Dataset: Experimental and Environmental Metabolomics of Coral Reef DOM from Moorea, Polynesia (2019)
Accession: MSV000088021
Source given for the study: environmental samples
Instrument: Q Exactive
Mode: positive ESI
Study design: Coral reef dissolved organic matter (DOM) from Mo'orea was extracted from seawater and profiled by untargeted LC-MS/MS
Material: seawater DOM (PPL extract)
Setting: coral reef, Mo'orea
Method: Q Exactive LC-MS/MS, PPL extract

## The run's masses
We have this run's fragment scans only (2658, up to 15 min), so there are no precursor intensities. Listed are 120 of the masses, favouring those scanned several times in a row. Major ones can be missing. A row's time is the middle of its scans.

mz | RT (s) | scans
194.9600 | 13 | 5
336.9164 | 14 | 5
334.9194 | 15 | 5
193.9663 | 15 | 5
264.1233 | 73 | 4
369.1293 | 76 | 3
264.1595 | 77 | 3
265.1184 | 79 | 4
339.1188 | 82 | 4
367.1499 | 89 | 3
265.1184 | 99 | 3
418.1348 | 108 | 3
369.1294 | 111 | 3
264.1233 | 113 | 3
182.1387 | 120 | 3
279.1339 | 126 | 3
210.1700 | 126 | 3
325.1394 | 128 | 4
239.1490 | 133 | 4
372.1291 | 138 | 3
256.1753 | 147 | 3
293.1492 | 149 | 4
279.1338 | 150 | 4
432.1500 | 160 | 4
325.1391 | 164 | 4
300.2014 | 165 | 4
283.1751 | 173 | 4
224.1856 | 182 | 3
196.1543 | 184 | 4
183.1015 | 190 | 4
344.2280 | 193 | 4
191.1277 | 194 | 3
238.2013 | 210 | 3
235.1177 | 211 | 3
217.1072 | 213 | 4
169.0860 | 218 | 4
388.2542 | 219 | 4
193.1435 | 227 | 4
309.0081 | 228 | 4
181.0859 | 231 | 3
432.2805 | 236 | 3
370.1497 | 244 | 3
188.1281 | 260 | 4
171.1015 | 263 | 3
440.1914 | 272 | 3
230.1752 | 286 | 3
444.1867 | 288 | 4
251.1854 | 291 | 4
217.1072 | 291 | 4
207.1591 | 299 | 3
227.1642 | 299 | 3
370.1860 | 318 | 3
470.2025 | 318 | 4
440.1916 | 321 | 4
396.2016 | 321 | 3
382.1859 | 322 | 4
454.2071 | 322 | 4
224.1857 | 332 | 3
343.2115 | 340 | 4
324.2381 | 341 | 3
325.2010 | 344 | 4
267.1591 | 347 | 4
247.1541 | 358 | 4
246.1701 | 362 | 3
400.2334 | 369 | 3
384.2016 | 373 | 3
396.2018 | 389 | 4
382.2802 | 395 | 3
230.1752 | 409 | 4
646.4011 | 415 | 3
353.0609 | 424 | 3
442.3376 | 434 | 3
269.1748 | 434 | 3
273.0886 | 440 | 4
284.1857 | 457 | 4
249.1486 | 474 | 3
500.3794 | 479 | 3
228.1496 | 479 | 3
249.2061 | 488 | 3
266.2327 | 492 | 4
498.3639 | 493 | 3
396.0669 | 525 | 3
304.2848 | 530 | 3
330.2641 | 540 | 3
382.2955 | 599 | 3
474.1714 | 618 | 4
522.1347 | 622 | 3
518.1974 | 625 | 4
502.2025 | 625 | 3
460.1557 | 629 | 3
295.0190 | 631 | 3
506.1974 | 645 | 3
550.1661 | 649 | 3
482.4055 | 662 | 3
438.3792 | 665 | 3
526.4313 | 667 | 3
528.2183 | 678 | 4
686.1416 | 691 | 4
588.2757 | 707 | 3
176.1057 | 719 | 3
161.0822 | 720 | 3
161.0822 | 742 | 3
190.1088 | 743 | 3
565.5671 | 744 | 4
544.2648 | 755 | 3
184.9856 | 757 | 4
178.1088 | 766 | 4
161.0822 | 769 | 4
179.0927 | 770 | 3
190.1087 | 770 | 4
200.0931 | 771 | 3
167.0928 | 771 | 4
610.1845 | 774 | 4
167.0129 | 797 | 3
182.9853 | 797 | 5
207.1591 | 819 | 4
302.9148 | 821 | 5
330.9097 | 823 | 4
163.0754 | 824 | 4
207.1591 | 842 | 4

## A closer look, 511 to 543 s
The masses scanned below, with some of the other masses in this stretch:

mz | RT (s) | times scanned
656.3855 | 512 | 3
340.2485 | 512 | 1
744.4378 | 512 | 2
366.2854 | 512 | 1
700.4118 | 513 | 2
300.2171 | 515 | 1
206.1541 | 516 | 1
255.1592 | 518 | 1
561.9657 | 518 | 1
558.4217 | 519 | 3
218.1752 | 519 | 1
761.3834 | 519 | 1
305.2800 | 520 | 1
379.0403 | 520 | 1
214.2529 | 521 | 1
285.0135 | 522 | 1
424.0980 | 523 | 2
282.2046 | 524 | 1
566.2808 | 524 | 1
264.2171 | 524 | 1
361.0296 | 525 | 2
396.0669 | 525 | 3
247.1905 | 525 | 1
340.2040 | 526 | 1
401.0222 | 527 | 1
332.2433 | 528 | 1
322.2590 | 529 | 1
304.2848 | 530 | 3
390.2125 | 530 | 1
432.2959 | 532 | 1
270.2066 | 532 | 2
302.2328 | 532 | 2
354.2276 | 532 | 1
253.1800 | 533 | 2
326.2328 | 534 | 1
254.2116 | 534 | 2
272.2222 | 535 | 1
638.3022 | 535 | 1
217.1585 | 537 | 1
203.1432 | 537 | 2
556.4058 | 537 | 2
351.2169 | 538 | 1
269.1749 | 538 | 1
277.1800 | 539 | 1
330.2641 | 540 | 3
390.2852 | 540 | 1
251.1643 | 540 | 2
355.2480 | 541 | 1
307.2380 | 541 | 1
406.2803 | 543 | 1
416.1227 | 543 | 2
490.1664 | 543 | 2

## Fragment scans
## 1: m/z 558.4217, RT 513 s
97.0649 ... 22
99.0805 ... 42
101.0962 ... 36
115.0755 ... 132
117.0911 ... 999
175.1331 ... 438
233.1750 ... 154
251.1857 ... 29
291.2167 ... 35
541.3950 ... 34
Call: Tentatively PPG (9), CC(O)COC(C)COC(C)COC(C)COC(C)COC(C)COC(C)COC(C)COC(C)CO (C27H56O10, [M+NH4]+). Confidence 0.67. Class: Organooxygen compounds.
Candidates for C27H56O10 [M+NH4]+, with the chance of each: PPG (9), CC(O)COC(C)COC(C)COC(C)COC(C)COC(C)COC(C)COC(C)COC(C)CO: 0.67; other: 0.33
Annotated peaks: 99.0805 = C6H11O+; 115.0755 = C6H11O2+; 117.0911 = C6H13O2+; 175.1331 = C9H19O3+; 233.1750 = C12H25O4+

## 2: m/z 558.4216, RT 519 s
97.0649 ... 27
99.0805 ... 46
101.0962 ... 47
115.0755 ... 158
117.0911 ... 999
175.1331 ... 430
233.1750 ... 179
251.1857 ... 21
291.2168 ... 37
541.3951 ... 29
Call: Tentatively PPG (9), CC(O)COC(C)COC(C)COC(C)COC(C)COC(C)COC(C)COC(C)COC(C)CO (C27H56O10, [M+NH4]+). Confidence 0.67.
Candidates for C27H56O10 [M+NH4]+, with the chance of each: PPG (9), CC(O)COC(C)COC(C)COC(C)COC(C)COC(C)COC(C)COC(C)COC(C)CO: 0.67; other: 0.33
Annotated peaks: 99.0805 = C6H11O+; 101.0962 = C6H13O+; 115.0755 = C6H11O2+; 117.0911 = C6H13O2+; 175.1331 = C9H19O3+; 233.1750 = C12H25O4+

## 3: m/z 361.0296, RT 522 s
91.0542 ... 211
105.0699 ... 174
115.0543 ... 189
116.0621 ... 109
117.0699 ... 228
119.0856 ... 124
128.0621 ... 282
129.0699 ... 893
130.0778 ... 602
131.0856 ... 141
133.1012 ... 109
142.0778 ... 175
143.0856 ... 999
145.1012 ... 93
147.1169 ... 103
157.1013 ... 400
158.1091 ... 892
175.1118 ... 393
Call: Low-mass fragments fit 157.1013 C12H13+, 147.1169 C11H15+, 145.1012 C11H13+, 143.0856 C11H11+, 133.1012 C10H13+, 131.0856 C10H11+, 129.0699 C10H9+, 119.0856 C9H11+, 117.0699 C9H9+, 115.0543 C9H7+, 105.0699 C8H9+, 91.0542 C7H7+. Commonly read as 91.0542 (benzyl or tropylium), though other structures fit. Formula candidates: C15H14BrN4O2+ 0.38. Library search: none.

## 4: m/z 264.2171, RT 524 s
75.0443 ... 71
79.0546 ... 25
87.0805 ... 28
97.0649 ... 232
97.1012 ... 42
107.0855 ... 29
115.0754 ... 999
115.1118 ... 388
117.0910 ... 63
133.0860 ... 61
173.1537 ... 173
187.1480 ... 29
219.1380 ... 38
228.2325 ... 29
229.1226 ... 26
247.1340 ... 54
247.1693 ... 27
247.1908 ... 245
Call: C13H30NO4+; most likely C13H26O4 as [M+NH4]+. No structure assigned. Confidence 0.97.
Annotated peaks: 75.0443 = C3H7O2+; 97.0649 = C6H9O+; 97.1012 = C7H13+; 115.0754 = C6H11O2+; 115.1118 = C7H15O+; 117.0910 = C6H13O2+; 133.0860 = C6H13O3+; 173.1537 = C10H21O2+; 247.1908 = C13H27O4+

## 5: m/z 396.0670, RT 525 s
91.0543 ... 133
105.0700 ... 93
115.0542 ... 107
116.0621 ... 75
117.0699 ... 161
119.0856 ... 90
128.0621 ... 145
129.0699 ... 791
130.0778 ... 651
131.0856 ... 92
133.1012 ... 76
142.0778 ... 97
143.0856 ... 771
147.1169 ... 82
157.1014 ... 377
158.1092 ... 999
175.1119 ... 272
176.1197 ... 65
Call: Low-mass fragments fit 157.1014 C12H13+, 147.1169 C11H15+, 143.0856 C11H11+, 133.1012 C10H13+, 131.0856 C10H11+, 129.0699 C10H9+, 119.0856 C9H11+, 117.0699 C9H9+, 115.0542 C9H7+, 105.0700 C8H9+, 91.0543 C7H7+. Formula candidates: C21H16Cl2N3O+ 0.25; C18H19ClNO5S+ 0.14. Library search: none.

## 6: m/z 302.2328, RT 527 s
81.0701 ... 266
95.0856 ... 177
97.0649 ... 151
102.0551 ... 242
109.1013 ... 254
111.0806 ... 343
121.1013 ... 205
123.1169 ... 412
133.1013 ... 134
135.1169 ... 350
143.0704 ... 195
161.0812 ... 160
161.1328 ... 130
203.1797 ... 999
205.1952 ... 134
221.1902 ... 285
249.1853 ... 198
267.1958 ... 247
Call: Composition C16H32NO4+; not identified further. Confidence 1.00.
Annotated peaks: 81.0701 = C6H9+; 95.0856 = C7H11+; 97.0649 = C6H9O+; 109.1013 = C8H13+; 111.0806 = C7H11O+; 121.1013 = C9H13+; 123.1169 = C9H15+; 133.1013 = C10H13+; 135.1169 = C10H15+; 143.0704 = C7H11O3+; 161.0812 = C7H13O4+; 161.1328 = C12H17+; 203.1797 = C15H23+; 205.1952 = C15H25+; 221.1902 = C15H25O+; 249.1853 = C16H25O2+; 267.1958 = C16H27O3+

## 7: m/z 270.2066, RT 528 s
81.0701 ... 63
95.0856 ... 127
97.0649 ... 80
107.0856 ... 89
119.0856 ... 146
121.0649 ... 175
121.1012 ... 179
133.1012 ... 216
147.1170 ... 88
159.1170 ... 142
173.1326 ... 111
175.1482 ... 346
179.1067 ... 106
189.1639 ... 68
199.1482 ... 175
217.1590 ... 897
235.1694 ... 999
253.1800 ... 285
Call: C15H28NO3+; most likely C15H24O3 as [M+NH4]+. No structure assigned. Confidence 1.00.
Annotated peaks: 81.0701 = C6H9+; 95.0856 = C7H11+; 97.0649 = C6H9O+; 107.0856 = C8H11+; 119.0856 = C9H11+; 121.0649 = C8H9O+; 121.1012 = C9H13+; 133.1012 = C10H13+; 147.1170 = C11H15+; 159.1170 = C12H15+; 173.1326 = C13H17+; 175.1482 = C13H19+; 189.1639 = C14H21+; 199.1482 = C15H19+; 217.1590 = C15H21O+; 235.1694 = C15H23O2+; 253.1800 = C15H25O3+

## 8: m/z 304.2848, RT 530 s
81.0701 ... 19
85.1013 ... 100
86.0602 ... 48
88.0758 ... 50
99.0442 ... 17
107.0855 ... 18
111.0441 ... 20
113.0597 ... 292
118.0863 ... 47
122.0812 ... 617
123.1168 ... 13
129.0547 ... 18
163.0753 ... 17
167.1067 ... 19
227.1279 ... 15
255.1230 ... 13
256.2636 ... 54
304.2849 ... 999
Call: Best ion formula, uncertain: C17H38NO3+. Confidence 0.55.
Candidates for C17H37NO3 [M+H]+, with the chance of each: N,N-bis(2-hydroxyethyl)tridecan-1-amine oxide, CCCCCCCCCCCCC[N+]([O-])(CCO)CCO: 0.44; other: 0.56
Annotated peaks: 85.1013 = C6H13+; 86.0602 = C4H8NO+; 88.0758 = C4H10NO+; 113.0597 = C6H9O2+; 118.0863 = C5H12NO2+; 122.0812 = C4H12NO3+; 256.2636 = C16H34NO+; 304.2849 = C17H38NO3+ precursor

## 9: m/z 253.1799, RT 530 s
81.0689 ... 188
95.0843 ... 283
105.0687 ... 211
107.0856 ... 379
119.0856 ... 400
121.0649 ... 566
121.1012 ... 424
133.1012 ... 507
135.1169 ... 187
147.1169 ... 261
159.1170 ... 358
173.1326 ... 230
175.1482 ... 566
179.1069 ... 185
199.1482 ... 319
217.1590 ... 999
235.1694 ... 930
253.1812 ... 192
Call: Composition C15H25O3+; not identified further. Confidence 1.00.
Annotated peaks: 107.0856 = C8H11+; 119.0856 = C9H11+; 121.0649 = C8H9O+; 121.1012 = C9H13+; 133.1012 = C10H13+; 135.1169 = C10H15+; 147.1169 = C11H15+; 159.1170 = C12H15+; 173.1326 = C13H17+; 175.1482 = C13H19+; 179.1069 = C11H15O2+; 199.1482 = C15H19+; 217.1590 = C15H21O+; 235.1694 = C15H23O2+; 253.1812 = C15H25O3+ precursor

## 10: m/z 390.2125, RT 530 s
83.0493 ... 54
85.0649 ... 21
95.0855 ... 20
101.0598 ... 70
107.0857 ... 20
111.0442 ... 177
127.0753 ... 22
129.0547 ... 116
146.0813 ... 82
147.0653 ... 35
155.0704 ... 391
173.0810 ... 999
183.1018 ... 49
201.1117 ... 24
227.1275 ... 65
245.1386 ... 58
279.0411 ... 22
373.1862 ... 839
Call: C18H32NO8+; most likely C18H28O8 as [M+NH4]+. No structure assigned. Confidence 1.00.
Candidates for C18H28O8 [M+NH4]+, with the chance of each: O=C1CCCCC(=O)OCCOC(=O)CCCCC(=O)OCCCCO1 (in silico): 0.11; other: 0.89
Annotated peaks: 83.0493 = C5H7O+; 101.0598 = C5H9O2+; 111.0442 = C6H7O2+; 129.0547 = C6H9O3+; 155.0704 = C8H11O3+; 173.0810 = C8H13O4+; 183.1018 = C10H15O3+; 227.1275 = C12H19O4+; 245.1386 = C12H21O5+; 373.1862 = C18H29O8+

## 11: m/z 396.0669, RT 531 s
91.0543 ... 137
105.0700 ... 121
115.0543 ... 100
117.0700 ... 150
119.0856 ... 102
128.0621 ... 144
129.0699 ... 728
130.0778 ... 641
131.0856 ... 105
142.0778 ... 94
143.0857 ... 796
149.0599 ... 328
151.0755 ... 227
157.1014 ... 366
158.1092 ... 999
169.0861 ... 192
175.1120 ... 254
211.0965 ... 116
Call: Low-mass fragments fit 169.0861 C9H13O3+, 157.1014 C12H13+, 151.0755 C9H11O2+, 143.0857 C11H11+, 131.0856 C10H11+, 129.0699 C10H9+, 119.0856 C9H11+, 117.0700 C9H9+, 115.0543 C9H7+, 105.0700 C8H9+, 91.0543 C7H7+. Formula candidates: C18H19ClNO5S+ 0.25; C11H20NNaO11P+ 0.17. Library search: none.

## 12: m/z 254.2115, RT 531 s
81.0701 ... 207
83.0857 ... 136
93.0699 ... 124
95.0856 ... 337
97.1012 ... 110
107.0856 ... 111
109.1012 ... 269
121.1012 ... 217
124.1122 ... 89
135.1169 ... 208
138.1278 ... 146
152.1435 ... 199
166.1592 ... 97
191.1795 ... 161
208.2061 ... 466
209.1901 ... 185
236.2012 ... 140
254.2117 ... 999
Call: Composition C15H28NO2+; not identified further. Confidence 0.99.
Annotated peaks: 81.0701 = C6H9+; 83.0857 = C6H11+; 93.0699 = C7H9+; 95.0856 = C7H11+; 97.1012 = C7H13+; 107.0856 = C8H11+; 109.1012 = C8H13+; 121.1012 = C9H13+; 124.1122 = C8H14N+; 135.1169 = C10H15+; 138.1278 = C9H16N+; 152.1435 = C10H18N+; 166.1592 = C11H20N+; 191.1795 = C14H23+; 208.2061 = C14H26N+; 209.1901 = C14H25O+; 236.2012 = C15H26NO+; 254.2117 = C15H28NO2+ precursor

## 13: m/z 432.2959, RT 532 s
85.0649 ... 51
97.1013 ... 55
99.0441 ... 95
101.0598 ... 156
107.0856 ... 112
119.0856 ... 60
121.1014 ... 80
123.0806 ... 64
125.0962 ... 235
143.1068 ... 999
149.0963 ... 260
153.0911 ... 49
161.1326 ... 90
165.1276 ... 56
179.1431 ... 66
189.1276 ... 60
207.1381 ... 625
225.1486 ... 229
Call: C22H42NO7+; most likely C22H38O7 as [M+NH4]+. No structure assigned. Confidence 0.99.
Annotated peaks: 85.0649 = C5H9O+; 97.1013 = C7H13+; 99.0441 = C5H7O2+; 101.0598 = C5H9O2+; 107.0856 = C8H11+; 119.0856 = C9H11+; 121.1014 = C9H13+; 123.0806 = C8H11O+; 125.0962 = C8H13O+; 143.1068 = C8H15O2+; 149.0963 = C10H13O+; 153.0911 = C9H13O2+; 161.1326 = C12H17+; 165.1276 = C11H17O+; 179.1431 = C12H19O+; 189.1276 = C13H17O+; 207.1381 = C13H19O2+; 225.1486 = C13H21O3+

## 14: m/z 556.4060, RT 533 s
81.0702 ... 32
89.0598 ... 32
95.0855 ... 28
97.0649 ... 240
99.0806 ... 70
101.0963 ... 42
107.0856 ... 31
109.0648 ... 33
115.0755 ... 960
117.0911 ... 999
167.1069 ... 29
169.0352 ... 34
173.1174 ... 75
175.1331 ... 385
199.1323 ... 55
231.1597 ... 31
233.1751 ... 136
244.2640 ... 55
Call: C27H58NO10+; most likely C27H54O10 as [M+NH4]+. No structure assigned. Confidence 0.95.
Annotated peaks: 97.0649 = C6H9O+; 99.0806 = C6H11O+; 101.0963 = C6H13O+; 115.0755 = C6H11O2+; 117.0911 = C6H13O2+; 173.1174 = C9H17O3+; 175.1331 = C9H19O3+; 199.1323 = C11H19O3+; 233.1751 = C12H25O4+; 244.2640 = C15H34NO+

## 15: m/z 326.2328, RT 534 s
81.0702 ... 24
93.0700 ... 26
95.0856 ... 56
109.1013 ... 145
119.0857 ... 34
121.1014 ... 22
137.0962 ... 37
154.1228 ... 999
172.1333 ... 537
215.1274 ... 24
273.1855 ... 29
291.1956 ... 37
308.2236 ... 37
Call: Composition C18H32NO4+; not identified further. Confidence 1.00.
Annotated peaks: 95.0856 = C7H11+; 109.1013 = C8H13+; 154.1228 = C9H16NO+; 172.1333 = C9H18NO2+

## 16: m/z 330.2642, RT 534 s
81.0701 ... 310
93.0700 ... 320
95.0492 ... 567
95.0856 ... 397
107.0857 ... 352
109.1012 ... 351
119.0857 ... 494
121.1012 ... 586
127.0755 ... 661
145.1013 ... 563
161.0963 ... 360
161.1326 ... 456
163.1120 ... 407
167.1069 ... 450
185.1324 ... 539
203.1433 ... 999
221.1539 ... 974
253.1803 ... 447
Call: C18H36NO4+; most likely C18H32O4 as [M+NH4]+. No structure assigned. A better scan would help confirm this. Confidence 0.84.
Annotated peaks: 81.0701 = C6H9+; 93.0700 = C7H9+; 95.0492 = C6H7O+; 95.0856 = C7H11+; 107.0857 = C8H11+; 109.1012 = C8H13+; 119.0857 = C9H11+; 121.1012 = C9H13+; 127.0755 = C7H11O2+; 145.1013 = C11H13+; 161.0963 = C11H13O+; 161.1326 = C12H17+; 163.1120 = C11H15O+; 167.1069 = C10H15O2+; 253.1803 = C15H25O3+

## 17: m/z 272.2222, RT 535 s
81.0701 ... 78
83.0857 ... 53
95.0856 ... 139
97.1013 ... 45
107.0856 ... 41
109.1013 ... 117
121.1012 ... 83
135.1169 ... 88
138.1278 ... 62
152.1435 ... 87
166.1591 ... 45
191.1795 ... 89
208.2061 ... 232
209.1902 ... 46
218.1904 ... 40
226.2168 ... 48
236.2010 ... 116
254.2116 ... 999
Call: C15H30NO3+; most likely C15H29NO3 as [M+H]+. No structure assigned. Confidence 0.98.
Candidates for C15H29NO3 [M+H]+, with the chance of each: 15-amino-15-oxopentadecanoic acid, NC(=O)CCCCCCCCCCCCCC(=O)O (in silico): 0.16; other: 0.84
Annotated peaks: 81.0701 = C6H9+; 83.0857 = C6H11+; 95.0856 = C7H11+; 97.1013 = C7H13+; 107.0856 = C8H11+; 109.1013 = C8H13+; 121.1012 = C9H13+; 135.1169 = C10H15+; 138.1278 = C9H16N+; 152.1435 = C10H18N+; 166.1591 = C11H20N+; 191.1795 = C14H23+; 208.2061 = C14H26N+; 209.1902 = C14H25O+; 218.1904 = C15H24N+; 226.2168 = C14H28NO+; 236.2010 = C15H26NO+; 254.2116 = C15H28NO2+

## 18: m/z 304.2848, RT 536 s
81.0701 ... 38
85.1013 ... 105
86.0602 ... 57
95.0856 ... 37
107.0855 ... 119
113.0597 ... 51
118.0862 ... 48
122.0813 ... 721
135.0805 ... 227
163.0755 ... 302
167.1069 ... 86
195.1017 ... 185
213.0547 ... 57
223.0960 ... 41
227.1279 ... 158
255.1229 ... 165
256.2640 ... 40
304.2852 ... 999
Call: C17H38NO3+; most likely C17H37NO3 as [M+H]+. No structure assigned.

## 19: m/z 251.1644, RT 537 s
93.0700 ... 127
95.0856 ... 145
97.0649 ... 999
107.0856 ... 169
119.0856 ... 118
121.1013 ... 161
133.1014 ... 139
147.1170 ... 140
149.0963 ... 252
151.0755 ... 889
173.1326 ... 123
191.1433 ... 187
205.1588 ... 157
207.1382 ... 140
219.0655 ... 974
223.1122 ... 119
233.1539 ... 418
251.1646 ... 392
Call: C15H23O3+; most likely C15H22O3 as [M+H]+. No structure assigned. Confidence 0.71.
Annotated peaks: 93.0700 = C7H9+; 95.0856 = C7H11+; 97.0649 = C6H9O+; 107.0856 = C8H11+; 119.0856 = C9H11+; 121.1013 = C9H13+; 133.1014 = C10H13+; 147.1170 = C11H15+; 149.0963 = C10H13O+; 151.0755 = C9H11O2+; 173.1326 = C13H17+; 191.1433 = C13H19O+; 205.1588 = C14H21O+; 207.1382 = C13H19O2+; 233.1539 = C15H21O2+; 251.1646 = C15H23O3+ precursor

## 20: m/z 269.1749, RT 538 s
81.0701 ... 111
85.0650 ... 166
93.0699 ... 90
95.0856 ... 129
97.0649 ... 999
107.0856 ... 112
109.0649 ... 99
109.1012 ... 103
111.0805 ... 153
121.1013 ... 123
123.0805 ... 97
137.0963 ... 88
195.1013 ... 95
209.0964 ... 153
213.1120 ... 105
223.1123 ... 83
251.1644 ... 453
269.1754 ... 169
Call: Composition C15H25O4+; not identified further. Confidence 1.00.
Annotated peaks: 81.0701 = C6H9+; 85.0650 = C5H9O+; 93.0699 = C7H9+; 95.0856 = C7H11+; 97.0649 = C6H9O+; 107.0856 = C8H11+; 109.0649 = C7H9O+; 109.1012 = C8H13+; 111.0805 = C7H11O+; 121.1013 = C9H13+; 123.0805 = C8H11O+; 137.0963 = C9H13O+; 195.1013 = C11H15O3+; 213.1120 = C11H17O4+; 251.1644 = C15H23O3+; 269.1754 = C15H25O4+ precursor

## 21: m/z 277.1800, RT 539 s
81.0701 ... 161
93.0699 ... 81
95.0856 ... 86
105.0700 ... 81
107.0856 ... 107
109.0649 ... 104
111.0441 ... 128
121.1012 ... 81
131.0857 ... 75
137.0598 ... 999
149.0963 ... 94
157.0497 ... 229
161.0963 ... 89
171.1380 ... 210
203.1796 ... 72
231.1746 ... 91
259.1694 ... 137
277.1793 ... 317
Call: Composition C17H25O3+; not identified further. Confidence 1.00.
Annotated peaks: 81.0701 = C6H9+; 93.0699 = C7H9+; 95.0856 = C7H11+; 105.0700 = C8H9+; 107.0856 = C8H11+; 109.0649 = C7H9O+; 111.0441 = C6H7O2+; 121.1012 = C9H13+; 131.0857 = C10H11+; 137.0598 = C8H9O2+; 149.0963 = C10H13O+; 161.0963 = C11H13O+; 171.1380 = C10H19O2+; 203.1796 = C15H23+; 231.1746 = C16H23O+; 259.1694 = C17H23O2+; 277.1793 = C17H25O3+ precursor

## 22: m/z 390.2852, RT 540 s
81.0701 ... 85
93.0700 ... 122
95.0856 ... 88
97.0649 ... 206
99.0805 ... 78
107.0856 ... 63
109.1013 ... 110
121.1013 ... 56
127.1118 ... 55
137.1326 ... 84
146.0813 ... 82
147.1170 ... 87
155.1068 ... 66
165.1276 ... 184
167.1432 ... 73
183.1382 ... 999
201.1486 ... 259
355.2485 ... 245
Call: C20H40NO6+; most likely C20H36O6 as [M+NH4]+. No structure assigned. Confidence 0.99.
Annotated peaks: 81.0701 = C6H9+; 93.0700 = C7H9+; 95.0856 = C7H11+; 97.0649 = C6H9O+; 99.0805 = C6H11O+; 107.0856 = C8H11+; 109.1013 = C8H13+; 121.1013 = C9H13+; 127.1118 = C8H15O+; 137.1326 = C10H17+; 147.1170 = C11H15+; 155.1068 = C9H15O2+; 165.1276 = C11H17O+; 167.1432 = C11H19O+; 183.1382 = C11H19O2+; 201.1486 = C11H21O3+; 355.2485 = C20H35O5+

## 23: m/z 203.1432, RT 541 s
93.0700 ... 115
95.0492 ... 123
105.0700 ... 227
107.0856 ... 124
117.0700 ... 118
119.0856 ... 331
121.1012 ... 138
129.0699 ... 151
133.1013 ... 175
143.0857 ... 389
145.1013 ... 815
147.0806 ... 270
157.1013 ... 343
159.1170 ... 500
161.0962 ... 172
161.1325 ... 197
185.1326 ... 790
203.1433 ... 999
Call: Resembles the [M+H-2H2O]+ spectrum of Dihydrojasmonic Acid (CCCCCC1C(=O)CCC1CC(=O)O, m/z 177.1274); the precursor differs by +C2H2. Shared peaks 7, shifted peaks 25. Ion formula C14H19O+. Suggests C2H2 more (two carbons and a double bond). Treat the relationship as a lead only.
Annotated peaks: 93.0700 = C7H9+; 95.0492 = C6H7O+; 105.0700 = C8H9+; 107.0856 = C8H11+; 117.0700 = C9H9+; 119.0856 = C9H11+; 121.1012 = C9H13+; 133.1013 = C10H13+; 143.0857 = C11H11+; 145.1013 = C11H13+; 147.0806 = C10H11O+; 157.1013 = C12H13+; 159.1170 = C12H15+; 161.0962 = C11H13O+; 161.1325 = C12H17+; 185.1326 = C14H17+; 203.1433 = C14H19O+ precursor

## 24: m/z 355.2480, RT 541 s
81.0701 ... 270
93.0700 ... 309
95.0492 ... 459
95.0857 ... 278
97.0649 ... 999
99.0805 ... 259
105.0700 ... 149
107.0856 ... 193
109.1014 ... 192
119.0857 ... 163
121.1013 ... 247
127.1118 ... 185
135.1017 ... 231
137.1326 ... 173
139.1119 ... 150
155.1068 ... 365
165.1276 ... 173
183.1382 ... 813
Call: Appears at about the same time as scan 22, and together they fit one molecule, C20H36O6, as [M+NH4]+ there and [M+H-H2O]+ here. That would make the ion C20H35O5+.
Annotated peaks: 81.0701 = C6H9+; 93.0700 = C7H9+; 95.0492 = C6H7O+; 95.0857 = C7H11+; 97.0649 = C6H9O+; 99.0805 = C6H11O+; 105.0700 = C8H9+; 107.0856 = C8H11+; 109.1014 = C8H13+; 119.0857 = C9H11+; 121.1013 = C9H13+; 127.1118 = C8H15O+; 135.1017 = C6H15O3+; 137.1326 = C10H17+; 139.1119 = C9H15O+; 155.1068 = C9H15O2+; 165.1276 = C11H17O+; 183.1382 = C11H19O2+

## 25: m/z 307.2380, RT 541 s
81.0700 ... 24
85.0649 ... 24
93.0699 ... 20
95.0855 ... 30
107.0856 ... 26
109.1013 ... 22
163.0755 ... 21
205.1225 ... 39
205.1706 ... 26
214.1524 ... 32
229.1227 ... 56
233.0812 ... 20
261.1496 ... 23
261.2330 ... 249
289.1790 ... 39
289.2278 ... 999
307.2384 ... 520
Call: Composition C18H31N2O2+; not identified further. Confidence 0.99.
Annotated peaks: 261.2330 = C17H29N2+; 289.2278 = C18H29N2O+; 307.2384 = C18H31N2O2+ precursor

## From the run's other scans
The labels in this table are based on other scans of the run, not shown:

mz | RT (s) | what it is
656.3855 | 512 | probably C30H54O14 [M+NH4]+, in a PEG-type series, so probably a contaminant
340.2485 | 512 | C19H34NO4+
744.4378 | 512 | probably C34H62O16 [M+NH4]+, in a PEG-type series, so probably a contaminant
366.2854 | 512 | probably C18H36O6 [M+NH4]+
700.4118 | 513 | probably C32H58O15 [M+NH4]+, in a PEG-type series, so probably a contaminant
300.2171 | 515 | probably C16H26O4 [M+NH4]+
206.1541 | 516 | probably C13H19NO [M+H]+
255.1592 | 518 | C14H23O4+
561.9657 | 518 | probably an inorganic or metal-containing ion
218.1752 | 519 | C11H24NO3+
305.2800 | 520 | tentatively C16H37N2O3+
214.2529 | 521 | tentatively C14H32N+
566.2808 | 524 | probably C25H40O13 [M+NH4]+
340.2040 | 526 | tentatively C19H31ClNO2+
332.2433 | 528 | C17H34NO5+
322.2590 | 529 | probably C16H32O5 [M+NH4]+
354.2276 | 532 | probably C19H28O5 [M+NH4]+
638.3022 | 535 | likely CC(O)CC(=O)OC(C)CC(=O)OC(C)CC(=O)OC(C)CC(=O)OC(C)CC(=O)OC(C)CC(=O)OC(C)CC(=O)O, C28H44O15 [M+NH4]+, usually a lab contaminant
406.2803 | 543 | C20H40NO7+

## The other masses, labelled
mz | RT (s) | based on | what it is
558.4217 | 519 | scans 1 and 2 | tentatively PPG (9), C27H56O10 [M+NH4]+, usually a lab contaminant
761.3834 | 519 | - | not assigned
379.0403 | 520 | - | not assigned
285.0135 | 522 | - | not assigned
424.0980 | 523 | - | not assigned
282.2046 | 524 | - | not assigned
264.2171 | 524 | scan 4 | probably C13H26O4 [M+NH4]+
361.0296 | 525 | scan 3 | not assigned
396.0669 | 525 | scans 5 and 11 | not assigned
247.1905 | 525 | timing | probably [M+H]+ of the molecule that gives 264.2171 (C13H26O4)
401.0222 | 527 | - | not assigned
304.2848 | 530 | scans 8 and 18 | probably C17H37NO3 [M+H]+
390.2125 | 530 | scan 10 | probably C18H28O8 [M+NH4]+
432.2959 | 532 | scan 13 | probably C22H38O7 [M+NH4]+
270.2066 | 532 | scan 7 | probably C15H24O3 [M+NH4]+
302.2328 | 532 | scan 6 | C16H32NO4+
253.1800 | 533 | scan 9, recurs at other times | C15H25O3+ (perhaps background, or a peak's tail)
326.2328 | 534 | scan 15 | C18H32NO4+
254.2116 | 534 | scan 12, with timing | probably [M+H-H2O]+ of the molecule that gives 272.2222 (C15H29NO3)
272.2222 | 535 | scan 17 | probably C15H29NO3 [M+H]+
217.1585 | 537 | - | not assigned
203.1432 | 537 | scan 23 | C14H19O+
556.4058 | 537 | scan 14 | probably C27H54O10 [M+NH4]+
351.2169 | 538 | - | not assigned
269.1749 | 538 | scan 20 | C15H25O4+
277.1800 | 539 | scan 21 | C17H25O3+
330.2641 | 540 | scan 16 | probably C18H32O4 [M+NH4]+
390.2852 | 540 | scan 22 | probably C20H36O6 [M+NH4]+
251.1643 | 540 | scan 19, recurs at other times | probably C15H22O3 [M+H]+ (perhaps background, or a peak's tail)
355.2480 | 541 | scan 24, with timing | probably [M+H-H2O]+ of the molecule that gives 390.2852 (C20H36O6)
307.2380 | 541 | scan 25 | C18H31N2O2+
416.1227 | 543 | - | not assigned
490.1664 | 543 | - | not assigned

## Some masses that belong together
- At 524 s, 2 masses probably come from one molecule, C13H26O4: 264.2171 [M+NH4]+ and 247.1905 [M+H]+.
- At 535 s, 2 masses probably come from one molecule, C15H29NO3: 272.2222 [M+H]+ and 254.2116 [M+H-H2O]+.
- At 540 s, 2 masses probably come from one molecule, C20H36O6: 390.2852 [M+NH4]+ and 355.2480 [M+H-H2O]+.